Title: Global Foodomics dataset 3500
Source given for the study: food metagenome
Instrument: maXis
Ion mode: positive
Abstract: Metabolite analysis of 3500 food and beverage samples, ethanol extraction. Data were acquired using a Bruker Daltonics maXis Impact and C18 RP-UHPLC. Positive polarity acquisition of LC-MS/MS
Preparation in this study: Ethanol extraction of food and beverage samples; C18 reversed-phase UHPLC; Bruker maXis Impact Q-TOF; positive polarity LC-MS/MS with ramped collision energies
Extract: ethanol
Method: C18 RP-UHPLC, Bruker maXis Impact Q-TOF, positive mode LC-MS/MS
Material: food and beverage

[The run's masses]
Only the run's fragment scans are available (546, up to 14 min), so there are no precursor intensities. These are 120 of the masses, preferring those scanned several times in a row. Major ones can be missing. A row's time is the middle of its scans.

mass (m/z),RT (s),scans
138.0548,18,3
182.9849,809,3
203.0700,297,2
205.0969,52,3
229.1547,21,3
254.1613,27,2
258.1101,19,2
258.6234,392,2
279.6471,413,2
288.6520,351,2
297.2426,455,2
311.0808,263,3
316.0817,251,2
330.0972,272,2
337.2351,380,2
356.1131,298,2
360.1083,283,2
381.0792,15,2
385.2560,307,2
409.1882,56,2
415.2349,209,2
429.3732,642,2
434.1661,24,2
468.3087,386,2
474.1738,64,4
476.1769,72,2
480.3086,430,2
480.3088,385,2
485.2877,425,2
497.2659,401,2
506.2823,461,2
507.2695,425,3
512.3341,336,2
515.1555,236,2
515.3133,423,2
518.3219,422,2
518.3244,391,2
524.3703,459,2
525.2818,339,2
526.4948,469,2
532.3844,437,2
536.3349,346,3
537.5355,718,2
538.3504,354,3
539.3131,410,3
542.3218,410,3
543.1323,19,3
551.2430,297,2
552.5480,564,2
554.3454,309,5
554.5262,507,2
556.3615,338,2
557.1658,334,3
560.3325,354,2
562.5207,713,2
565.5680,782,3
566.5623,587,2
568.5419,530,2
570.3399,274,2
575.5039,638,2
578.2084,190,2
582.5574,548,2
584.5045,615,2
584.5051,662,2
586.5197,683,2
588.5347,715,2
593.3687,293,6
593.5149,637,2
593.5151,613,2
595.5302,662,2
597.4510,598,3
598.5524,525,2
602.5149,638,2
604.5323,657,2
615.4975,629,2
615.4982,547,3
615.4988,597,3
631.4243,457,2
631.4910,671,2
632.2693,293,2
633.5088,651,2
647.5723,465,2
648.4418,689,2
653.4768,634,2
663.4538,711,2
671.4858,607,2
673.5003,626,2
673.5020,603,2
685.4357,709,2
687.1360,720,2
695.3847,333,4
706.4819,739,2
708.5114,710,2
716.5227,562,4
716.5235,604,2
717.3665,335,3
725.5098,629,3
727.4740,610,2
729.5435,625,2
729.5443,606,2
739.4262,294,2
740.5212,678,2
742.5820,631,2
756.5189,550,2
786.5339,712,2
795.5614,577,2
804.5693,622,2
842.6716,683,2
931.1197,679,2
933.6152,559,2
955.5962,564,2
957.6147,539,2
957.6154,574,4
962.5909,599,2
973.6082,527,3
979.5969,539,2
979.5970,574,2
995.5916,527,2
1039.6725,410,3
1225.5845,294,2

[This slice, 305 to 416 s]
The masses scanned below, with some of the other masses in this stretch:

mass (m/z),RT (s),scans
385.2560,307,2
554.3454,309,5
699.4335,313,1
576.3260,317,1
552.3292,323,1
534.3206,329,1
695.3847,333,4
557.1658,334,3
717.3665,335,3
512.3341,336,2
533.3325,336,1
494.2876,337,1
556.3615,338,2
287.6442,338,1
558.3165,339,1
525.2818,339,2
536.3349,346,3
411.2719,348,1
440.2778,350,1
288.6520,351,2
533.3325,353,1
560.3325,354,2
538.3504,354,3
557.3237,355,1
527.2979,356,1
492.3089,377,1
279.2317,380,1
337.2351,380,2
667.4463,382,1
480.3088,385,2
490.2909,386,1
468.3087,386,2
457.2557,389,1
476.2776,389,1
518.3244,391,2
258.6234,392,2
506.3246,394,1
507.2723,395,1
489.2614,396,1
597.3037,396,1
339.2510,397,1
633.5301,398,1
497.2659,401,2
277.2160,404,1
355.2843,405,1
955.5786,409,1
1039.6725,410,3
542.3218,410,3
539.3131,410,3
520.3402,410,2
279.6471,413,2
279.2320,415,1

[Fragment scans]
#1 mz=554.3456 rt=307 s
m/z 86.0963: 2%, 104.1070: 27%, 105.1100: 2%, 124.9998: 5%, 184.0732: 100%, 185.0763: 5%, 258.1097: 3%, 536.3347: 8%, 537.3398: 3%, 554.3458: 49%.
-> Likely formula C26H52NO9P ([M+H]+, ion C26H53NO9P+). Confidence 0.97. Likely class: Glycerophospholipids.
Peaks:
- 104.1070 C5H14NO+
- 124.9998 C2H6O4P+
- 184.0732 C5H15NO4P+
- 536.3347 C26H51NO8P+ (H2O lost)
- 554.3458 C26H53NO9P+ precursor
Ranked candidates for C26H52NO9P [M+H]+:
- CC(=O)OC(COCCCCCCCCCCCCCCCC(=O)O)COP(=O)([O-])OCC[N+](C)(C)C (0.09)
- none of these (0.91)

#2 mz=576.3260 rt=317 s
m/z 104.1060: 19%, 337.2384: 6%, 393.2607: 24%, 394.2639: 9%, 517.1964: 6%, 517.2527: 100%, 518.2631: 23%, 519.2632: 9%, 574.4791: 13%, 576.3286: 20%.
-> Likely formula C26H52NO9P ([M+Na]+, ion C26H52NNaO9P+). Confidence 0.93. Likely class: Glycerophospholipids.
Peaks:
- 104.1060 C5H14NO+
- 337.2384 C20H33O4+
- 393.2607 C21H38NaO5+
- 517.2527 C23H43NaO9P+ (C3H9N lost)
- 576.3286 C26H52NNaO9P+ precursor
Ranked candidates for C26H52NO9P [M+Na]+:
- CC(=O)OC(COCCCCCCCCCCCCCCCC(=O)O)COP(=O)([O-])OCC[N+](C)(C)C (0.06)
- none of these (0.94)

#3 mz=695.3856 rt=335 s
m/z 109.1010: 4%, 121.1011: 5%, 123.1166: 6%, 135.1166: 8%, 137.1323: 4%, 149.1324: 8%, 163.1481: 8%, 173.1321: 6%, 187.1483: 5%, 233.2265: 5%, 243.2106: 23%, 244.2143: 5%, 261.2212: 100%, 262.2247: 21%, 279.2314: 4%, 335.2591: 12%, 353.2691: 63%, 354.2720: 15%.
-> Tentative composition C33H59O15+. Confidence 0.55.
Peaks:
- 109.1010 C8H13+
- 121.1011 C9H13+
- 123.1166 C9H15+
- 135.1166 C10H15+
- 137.1323 C10H17+
- 149.1324 C11H17+
- 163.1481 C12H19+
- 173.1321 C13H17+
- 187.1483 C14H19+
- 233.2265 C17H29+
- 243.2106 C18H27+
- 261.2212 C18H29O+
- 335.2591 C21H35O3+
- 353.2691 C21H37O4+

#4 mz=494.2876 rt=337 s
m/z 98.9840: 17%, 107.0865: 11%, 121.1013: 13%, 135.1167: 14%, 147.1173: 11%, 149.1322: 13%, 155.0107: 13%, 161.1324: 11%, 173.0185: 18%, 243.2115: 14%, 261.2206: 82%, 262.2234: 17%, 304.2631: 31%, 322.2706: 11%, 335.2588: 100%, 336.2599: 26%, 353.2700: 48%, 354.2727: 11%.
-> Small ions: 161.1324 C12H17+, 149.1322 C11H17+, 135.1167 C10H15+, 121.1013 C9H13+.

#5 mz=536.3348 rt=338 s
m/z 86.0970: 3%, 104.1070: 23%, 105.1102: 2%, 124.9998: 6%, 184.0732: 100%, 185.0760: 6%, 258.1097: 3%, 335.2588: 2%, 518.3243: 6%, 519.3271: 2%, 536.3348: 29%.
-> The ion is C26H51NO8P+. Confidence 1.00. Likely class: Glycerophospholipids.
Peaks:
- 104.1070 C5H14NO+
- 124.9998 C2H6O4P+
- 184.0732 C5H15NO4P+
- 518.3243 C26H49NO7P+ (H2O lost)
- 536.3348 C26H51NO8P+ precursor

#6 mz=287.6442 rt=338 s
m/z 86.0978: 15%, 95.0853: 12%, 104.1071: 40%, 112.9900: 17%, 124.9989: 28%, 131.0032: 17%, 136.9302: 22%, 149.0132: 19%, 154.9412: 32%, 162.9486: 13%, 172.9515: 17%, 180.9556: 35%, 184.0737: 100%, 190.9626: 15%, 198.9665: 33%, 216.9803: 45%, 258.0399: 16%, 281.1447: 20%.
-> Not annotated.

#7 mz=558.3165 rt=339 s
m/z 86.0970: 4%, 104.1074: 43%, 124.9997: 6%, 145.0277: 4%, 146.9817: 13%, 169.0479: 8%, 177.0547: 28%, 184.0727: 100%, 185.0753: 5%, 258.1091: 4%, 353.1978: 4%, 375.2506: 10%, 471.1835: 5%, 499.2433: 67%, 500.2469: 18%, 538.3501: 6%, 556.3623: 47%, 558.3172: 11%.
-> The ion is C26H50NNaO8P+. Confidence 0.94. Likely class: Glycerophospholipids.
Peaks:
- 104.1074 C5H14NO+
- 145.0277 C9H5O2+
- 146.9817 C2H5NaO4P+
- 169.0479 C6H10NaO4+
- 177.0547 C10H9O3+
- 375.2506 C21H36NaO4+
- 499.2433 C23H41NaO8P+ (C3H9N lost)
- 558.3172 C26H50NNaO8P+ precursor

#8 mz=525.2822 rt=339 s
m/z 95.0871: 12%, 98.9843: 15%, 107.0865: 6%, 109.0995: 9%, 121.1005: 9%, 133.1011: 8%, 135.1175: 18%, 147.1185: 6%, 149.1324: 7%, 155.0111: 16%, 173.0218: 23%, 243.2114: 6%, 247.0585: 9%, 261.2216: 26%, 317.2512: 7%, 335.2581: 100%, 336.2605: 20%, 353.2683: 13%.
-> Small ions: 149.1324 C11H17+, 133.1011 C10H13+.

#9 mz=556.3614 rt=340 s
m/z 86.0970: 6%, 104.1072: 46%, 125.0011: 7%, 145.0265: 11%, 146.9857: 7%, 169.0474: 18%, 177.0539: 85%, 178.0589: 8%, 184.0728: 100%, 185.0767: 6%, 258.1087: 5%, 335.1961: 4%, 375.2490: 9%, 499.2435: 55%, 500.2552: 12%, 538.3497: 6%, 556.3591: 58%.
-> Tentatively the lipid LPC 18:0;O2 (C26H54NO9P, [M+H]+). This scan alone may not settle the call. Confidence 0.73.
Peaks:
- 86.0970 C5H12N+
- 104.1072 C5H14NO+
- 145.0265 C2H10O5P+
- 177.0539 C10H9O3+
- 184.0728 C5H15NO4P+
- 538.3497 C26H53NO8P+ (H2O lost)
- 556.3591 C26H55NO9P+ precursor

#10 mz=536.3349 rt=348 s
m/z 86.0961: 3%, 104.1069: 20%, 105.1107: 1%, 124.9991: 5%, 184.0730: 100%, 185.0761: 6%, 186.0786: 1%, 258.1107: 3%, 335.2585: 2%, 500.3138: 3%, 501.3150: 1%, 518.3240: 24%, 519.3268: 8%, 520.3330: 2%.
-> Likely formula C26H50NO8P ([M+H]+, ion C26H51NO8P+). Confidence 0.81. Likely class: Glycerophospholipids.
Peaks:
- 104.1069 C5H14NO+
- 124.9991 C2H6O4P+
- 184.0730 C5H15NO4P+
- 518.3240 C26H49NO7P+ (H2O lost)

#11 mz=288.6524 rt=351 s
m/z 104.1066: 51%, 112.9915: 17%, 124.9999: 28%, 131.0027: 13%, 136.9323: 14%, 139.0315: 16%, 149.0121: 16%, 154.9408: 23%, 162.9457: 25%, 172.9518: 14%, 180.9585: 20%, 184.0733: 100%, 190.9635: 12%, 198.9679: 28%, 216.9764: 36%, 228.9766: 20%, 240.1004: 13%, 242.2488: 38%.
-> Not annotated.

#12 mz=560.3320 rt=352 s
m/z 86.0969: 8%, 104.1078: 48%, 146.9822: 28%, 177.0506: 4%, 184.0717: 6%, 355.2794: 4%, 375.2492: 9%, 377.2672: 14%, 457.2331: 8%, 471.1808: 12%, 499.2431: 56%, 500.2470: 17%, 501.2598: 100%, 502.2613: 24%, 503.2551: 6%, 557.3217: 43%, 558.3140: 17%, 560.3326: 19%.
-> Likely the lipid LPC 18:1;O (C26H52NO8P, [M+Na]+). Another ion of the same compound would help confirm this. Confidence 0.85.
Peaks:
- 86.0969 C5H12N+
- 104.1078 C5H14NO+
- 146.9822 C2H5NaO4P+
- 377.2672 C21H38NaO4+
- 457.2331 C21H39NaO7P+
- 501.2598 C23H43NaO8P+ (C3H9N lost)
- 560.3326 C26H52NNaO8P+ precursor

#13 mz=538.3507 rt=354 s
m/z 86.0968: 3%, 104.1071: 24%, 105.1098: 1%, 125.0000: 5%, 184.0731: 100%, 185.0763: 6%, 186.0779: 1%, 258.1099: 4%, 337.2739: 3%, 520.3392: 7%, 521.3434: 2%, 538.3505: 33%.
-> Comes out with scan 12, and the two masses fit one molecule, C26H52NO8P, as [M+Na]+ there and [M+H]+ here. Likely the lipid LPC 18:1;O (C26H52NO8P, [M+H]+). Confidence 0.90.
Peaks:
- 104.1071 C5H14NO+
- 125.0000 C2H6O4P+
- 184.0731 C5H15NO4P+
- 520.3392 C26H51NO7P+ (H2O lost)
- 538.3505 C26H53NO8P+ precursor

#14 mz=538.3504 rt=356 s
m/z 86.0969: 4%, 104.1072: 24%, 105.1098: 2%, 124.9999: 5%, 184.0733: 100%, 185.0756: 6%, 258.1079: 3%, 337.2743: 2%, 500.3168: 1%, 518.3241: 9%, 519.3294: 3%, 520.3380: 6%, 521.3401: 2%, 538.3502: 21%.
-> Appears at about the same time as scan 12, and the two masses fit one molecule, C26H52NO8P, as [M+Na]+ there and [M+H]+ here. The ion is then C26H53NO8P+.
Peaks:
- 104.1072 C5H14NO+
- 124.9999 C2H6O4P+
- 184.0733 C5H15NO4P+
- 520.3380 C26H51NO7P+ (H2O lost)
- 538.3502 C26H53NO8P+ precursor

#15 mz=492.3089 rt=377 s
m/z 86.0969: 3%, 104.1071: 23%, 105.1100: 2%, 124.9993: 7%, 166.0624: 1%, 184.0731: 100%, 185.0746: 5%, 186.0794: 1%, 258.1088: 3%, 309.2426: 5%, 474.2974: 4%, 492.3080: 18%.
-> Level 3: LPC 16:2 | C24H46NO7P | [M+H]+.
Peaks:
- 104.1071 C5H14NO+
- 124.9993 C2H6O4P+
- 184.0731 C5H15NO4P+
- 309.2426 C19H33O3+
- 474.2974 C24H45NO6P+ (H2O lost)
- 492.3080 C24H47NO7P+ precursor

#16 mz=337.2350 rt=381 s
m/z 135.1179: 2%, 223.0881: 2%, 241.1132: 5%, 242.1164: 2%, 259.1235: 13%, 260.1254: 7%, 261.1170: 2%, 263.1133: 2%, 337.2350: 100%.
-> Tentative composition C18H34NaO4+. This scan alone may not settle the call.

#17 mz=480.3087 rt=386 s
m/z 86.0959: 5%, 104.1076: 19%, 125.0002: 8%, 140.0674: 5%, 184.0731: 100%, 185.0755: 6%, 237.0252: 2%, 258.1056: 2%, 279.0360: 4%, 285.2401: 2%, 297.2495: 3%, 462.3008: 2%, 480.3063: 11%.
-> Lipid: LPC 15:1 (C23H46NO7P, [M+H]+). The chain is known only by its carbons and double bonds.
Peaks:
- 86.0959 C5H12N+
- 104.1076 C5H14NO+
- 125.0002 C2H6O4P+
- 184.0731 C5H15NO4P+
- 480.3063 C23H47NO7P+ precursor

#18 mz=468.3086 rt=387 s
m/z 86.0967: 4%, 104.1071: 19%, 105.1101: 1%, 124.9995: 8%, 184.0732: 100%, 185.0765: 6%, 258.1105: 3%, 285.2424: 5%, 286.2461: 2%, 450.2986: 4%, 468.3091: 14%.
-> [M+H]+ of LPC 14:0, C22H46NO7P (rule-based lipid annotation).
Peaks:
- 86.0967 C5H12N+
- 104.1071 C5H14NO+
- 124.9995 C2H6O4P+
- 184.0732 C5H15NO4P+
- 285.2424 C17H33O3+
- 468.3091 C22H47NO7P+ precursor

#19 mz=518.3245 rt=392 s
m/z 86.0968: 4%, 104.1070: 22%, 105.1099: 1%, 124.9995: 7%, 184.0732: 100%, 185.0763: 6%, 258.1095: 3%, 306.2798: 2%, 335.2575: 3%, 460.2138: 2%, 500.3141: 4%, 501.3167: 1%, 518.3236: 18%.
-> Level 3: LPC 18:3 | C26H48NO7P | [M+H]+.
Peaks:
- 104.1070 C5H14NO+
- 124.9995 C2H6O4P+
- 184.0732 C5H15NO4P+
- 518.3236 C26H49NO7P+ precursor

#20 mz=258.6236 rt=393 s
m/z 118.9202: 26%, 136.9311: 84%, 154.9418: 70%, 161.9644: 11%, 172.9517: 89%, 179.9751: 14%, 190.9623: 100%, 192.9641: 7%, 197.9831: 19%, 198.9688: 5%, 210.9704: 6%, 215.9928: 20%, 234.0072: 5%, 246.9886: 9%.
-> Reads as inorganic or metal-containing ion. Confidence 0.80.

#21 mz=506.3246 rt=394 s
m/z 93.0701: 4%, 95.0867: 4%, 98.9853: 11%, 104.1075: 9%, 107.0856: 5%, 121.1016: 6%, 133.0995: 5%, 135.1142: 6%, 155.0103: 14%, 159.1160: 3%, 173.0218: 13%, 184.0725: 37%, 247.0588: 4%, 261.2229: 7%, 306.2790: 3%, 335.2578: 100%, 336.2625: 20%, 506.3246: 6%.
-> [M+H]+ of LPC 17:2, C25H48NO7P (rule-based lipid annotation). Double-bond position and branching are not determined.
Peaks:
- 93.0701 C7H9+
- 104.1075 C5H14NO+
- 107.0856 C8H11+
- 121.1016 C9H13+
- 155.0103 C3H8O5P+
- 173.0218 C3H10O6P+
- 184.0725 C5H15NO4P+
- 335.2578 C21H35O3+
- 506.3246 C25H49NO7P+ precursor

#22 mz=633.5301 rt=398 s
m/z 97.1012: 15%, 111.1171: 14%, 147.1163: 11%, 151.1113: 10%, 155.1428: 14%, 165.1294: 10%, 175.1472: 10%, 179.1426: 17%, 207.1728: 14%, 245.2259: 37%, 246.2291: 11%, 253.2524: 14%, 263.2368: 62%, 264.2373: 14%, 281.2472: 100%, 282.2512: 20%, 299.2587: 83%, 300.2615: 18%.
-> The ion is C36H73O8+. Confidence 0.99. Likely class: Fatty Acyls.
Peaks:
- 97.1012 C7H13+
- 111.1171 C8H15+
- 147.1163 C11H15+
- 151.1113 C10H15O+
- 155.1428 C10H19O+
- 175.1472 C13H19+
- 179.1426 C12H19O+
- 245.2259 C18H29+
- 253.2524 C17H33O+
- 263.2368 C18H31O+
- 281.2472 C18H33O2+
- 299.2587 C18H35O3+

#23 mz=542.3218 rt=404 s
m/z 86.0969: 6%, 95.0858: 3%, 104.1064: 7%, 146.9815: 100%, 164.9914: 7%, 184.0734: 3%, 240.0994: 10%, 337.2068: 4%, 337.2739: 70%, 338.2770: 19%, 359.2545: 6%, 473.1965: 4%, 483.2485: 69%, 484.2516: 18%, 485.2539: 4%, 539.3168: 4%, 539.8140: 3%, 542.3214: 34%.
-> Likely formula C26H50NO7P ([M+Na]+, ion C26H50NNaO7P+). Confidence 1.00. Likely class: Glycerophospholipids.
Peaks:
- 86.0969 C5H12N+
- 104.1064 C5H14NO+
- 146.9815 C2H5NaO4P+
- 164.9914 C2H7NaO5P+
- 337.2739 C21H37O3+
- 359.2545 C21H36NaO3+
- 483.2485 C23H41NaO7P+ (C3H9N lost)

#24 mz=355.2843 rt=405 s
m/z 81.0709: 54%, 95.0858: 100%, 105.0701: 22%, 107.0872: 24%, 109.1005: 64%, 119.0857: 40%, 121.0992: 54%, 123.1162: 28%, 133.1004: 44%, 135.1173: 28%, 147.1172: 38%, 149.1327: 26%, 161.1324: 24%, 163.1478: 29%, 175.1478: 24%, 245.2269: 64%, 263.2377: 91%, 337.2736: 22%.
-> Likely formula C21H38O4 ([M+H]+, ion C21H39O4+). Confidence 0.94.
Peaks:
- 95.0858 C7H11+
- 105.0701 C8H9+
- 109.1005 C8H13+
- 119.0857 C9H11+
- 123.1162 C9H15+
- 133.1004 C10H13+
- 135.1173 C10H15+
- 147.1172 C11H15+
- 149.1327 C11H17+
- 161.1324 C12H17+
- 163.1478 C12H19+
- 175.1478 C13H19+
- 245.2269 C18H29+
- 263.2377 C18H31O+ (C3H8O3 lost)
- 337.2736 C21H37O3+ (H2O lost)

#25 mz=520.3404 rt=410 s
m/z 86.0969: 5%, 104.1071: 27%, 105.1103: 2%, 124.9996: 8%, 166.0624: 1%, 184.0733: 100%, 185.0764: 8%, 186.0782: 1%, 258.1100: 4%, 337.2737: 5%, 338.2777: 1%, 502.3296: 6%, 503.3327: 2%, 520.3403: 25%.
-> Appears at about the same time as scan 23, and together they fit one molecule, C26H50NO7P, as [M+Na]+ there and [M+H]+ here. LPC 18:2, C26H50NO7P, [M+H]+; lysophosphatidylcholine by its class-specific fragments. The chain is known only by its carbons and double bonds.
Peaks:
- 86.0969 C5H12N+
- 104.1071 C5H14NO+
- 124.9996 C2H6O4P+
- 184.0733 C5H15NO4P+
- 337.2737 C21H37O3+
- 502.3296 C26H49NO6P+ (H2O lost)
- 520.3403 C26H51NO7P+ precursor

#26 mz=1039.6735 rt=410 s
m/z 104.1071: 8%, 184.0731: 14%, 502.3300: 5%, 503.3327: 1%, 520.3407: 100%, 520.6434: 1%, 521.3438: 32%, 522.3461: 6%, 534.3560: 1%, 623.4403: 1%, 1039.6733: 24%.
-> Appears at about the same time as scan 25, and the two masses fit one molecule, C26H50NO7P, as [M+H]+ there and [2M+H]+ here. So this ion is probably C52H101N2O14P2+.

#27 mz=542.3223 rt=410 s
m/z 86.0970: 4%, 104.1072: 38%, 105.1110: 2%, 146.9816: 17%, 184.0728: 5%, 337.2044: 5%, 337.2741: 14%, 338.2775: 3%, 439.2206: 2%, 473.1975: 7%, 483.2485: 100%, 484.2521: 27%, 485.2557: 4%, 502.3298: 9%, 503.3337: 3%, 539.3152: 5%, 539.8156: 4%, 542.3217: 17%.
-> Comes out with scan 25, and the two masses fit one molecule, C26H50NO7P, as [M+H]+ there and [M+Na]+ here. That would make the ion C26H50NNaO7P+.
Peaks:
- 86.0970 C5H12N+
- 104.1072 C5H14NO+
- 146.9816 C2H5NaO4P+
- 337.2741 C21H37O3+
- 483.2485 C23H41NaO7P+ (C3H9N lost)
- 502.3298 C26H49NO6P+ (HNaO lost)

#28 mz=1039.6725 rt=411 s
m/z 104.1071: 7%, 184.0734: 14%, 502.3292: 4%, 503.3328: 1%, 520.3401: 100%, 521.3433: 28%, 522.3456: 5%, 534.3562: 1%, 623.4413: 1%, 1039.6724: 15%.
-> Appears at about the same time as scan 25, and together they fit one molecule, C26H50NO7P, as [M+H]+ there and [2M+H]+ here. The ion is then C52H101N2O14P2+.

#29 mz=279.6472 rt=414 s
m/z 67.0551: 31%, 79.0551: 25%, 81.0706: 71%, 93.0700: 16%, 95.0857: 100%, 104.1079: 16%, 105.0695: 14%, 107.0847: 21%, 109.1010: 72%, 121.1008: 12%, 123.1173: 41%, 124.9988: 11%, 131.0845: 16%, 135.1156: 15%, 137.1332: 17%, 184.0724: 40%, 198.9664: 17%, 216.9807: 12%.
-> Reads as inorganic or metal-containing ion. This scan alone may not settle the call. Confidence 0.77.

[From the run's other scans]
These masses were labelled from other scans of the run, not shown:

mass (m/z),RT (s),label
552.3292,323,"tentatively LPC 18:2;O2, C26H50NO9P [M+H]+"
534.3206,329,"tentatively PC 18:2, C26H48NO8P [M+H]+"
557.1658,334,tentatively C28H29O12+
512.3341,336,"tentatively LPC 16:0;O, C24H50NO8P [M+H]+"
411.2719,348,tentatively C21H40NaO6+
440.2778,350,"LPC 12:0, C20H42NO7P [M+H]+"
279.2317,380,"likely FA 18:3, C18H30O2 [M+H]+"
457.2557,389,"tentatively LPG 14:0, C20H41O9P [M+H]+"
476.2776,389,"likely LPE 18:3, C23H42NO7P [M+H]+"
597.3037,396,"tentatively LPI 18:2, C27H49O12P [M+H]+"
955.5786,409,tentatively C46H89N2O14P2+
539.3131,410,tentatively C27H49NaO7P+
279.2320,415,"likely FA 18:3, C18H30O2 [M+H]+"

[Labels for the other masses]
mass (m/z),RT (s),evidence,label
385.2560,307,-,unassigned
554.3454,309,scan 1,probably C26H52NO9P [M+H]+
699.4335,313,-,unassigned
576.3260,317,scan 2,probably C26H52NO9P [M+Na]+
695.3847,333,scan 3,tentatively C33H59O15+
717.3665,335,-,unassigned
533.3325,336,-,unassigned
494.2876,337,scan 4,unassigned
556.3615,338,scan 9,"tentatively LPC 18:0;O2, C26H54NO9P [M+H]+"
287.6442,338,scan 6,unassigned
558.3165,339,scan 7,C26H50NNaO8P+
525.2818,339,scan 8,unassigned
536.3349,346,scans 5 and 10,probably C26H50NO8P [M+H]+
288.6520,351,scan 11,unassigned
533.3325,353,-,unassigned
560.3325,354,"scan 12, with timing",probably [M+Na]+ of the molecule that gives 538.3504 (likely LPC 18:1;O)
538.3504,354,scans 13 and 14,"likely LPC 18:1;O, C26H52NO8P [M+H]+"
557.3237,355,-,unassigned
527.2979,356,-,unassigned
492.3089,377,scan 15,"LPC 16:2, C24H46NO7P [M+H]+"
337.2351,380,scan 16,tentatively C18H34NaO4+
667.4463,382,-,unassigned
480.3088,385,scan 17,"LPC 15:1, C23H46NO7P [M+H]+"
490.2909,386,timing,probably [M+Na]+ of the molecule that gives 468.3087 (LPC 14:0)
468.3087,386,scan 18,"LPC 14:0, C22H46NO7P [M+H]+"
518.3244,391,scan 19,"LPC 18:3, C26H48NO7P [M+H]+"
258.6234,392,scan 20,probably an inorganic or metal-containing ion
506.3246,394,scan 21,"LPC 17:2, C25H48NO7P [M+H]+"
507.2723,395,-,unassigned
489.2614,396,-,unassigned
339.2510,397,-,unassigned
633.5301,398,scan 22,C36H73O8+
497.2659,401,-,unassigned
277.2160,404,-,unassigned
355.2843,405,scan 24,probably C21H38O4 [M+H]+
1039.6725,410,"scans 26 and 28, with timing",probably [2M+H]+ of the molecule that gives 520.3402 (LPC 18:2)
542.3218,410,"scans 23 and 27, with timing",probably [M+Na]+ of the molecule that gives 520.3402 (LPC 18:2)
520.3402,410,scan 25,"LPC 18:2, C26H50NO7P [M+H]+"
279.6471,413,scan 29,probably an inorganic or metal-containing ion

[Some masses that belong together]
- At 354 s, 2 masses probably come from one molecule, likely LPC 18:1;O (C26H52NO8P): 538.3504 [M+H]+ and 560.3325 [M+Na]+.
- At 386 s, 2 masses probably come from one molecule, LPC 14:0 (C22H46NO7P): 468.3087 [M+H]+ and 490.2909 [M+Na]+.
- At 410 s, 3 masses probably come from one molecule, LPC 18:2 (C26H50NO7P): 520.3402 [M+H]+, 542.3218 [M+Na]+ and 1039.6725 [2M+H]+.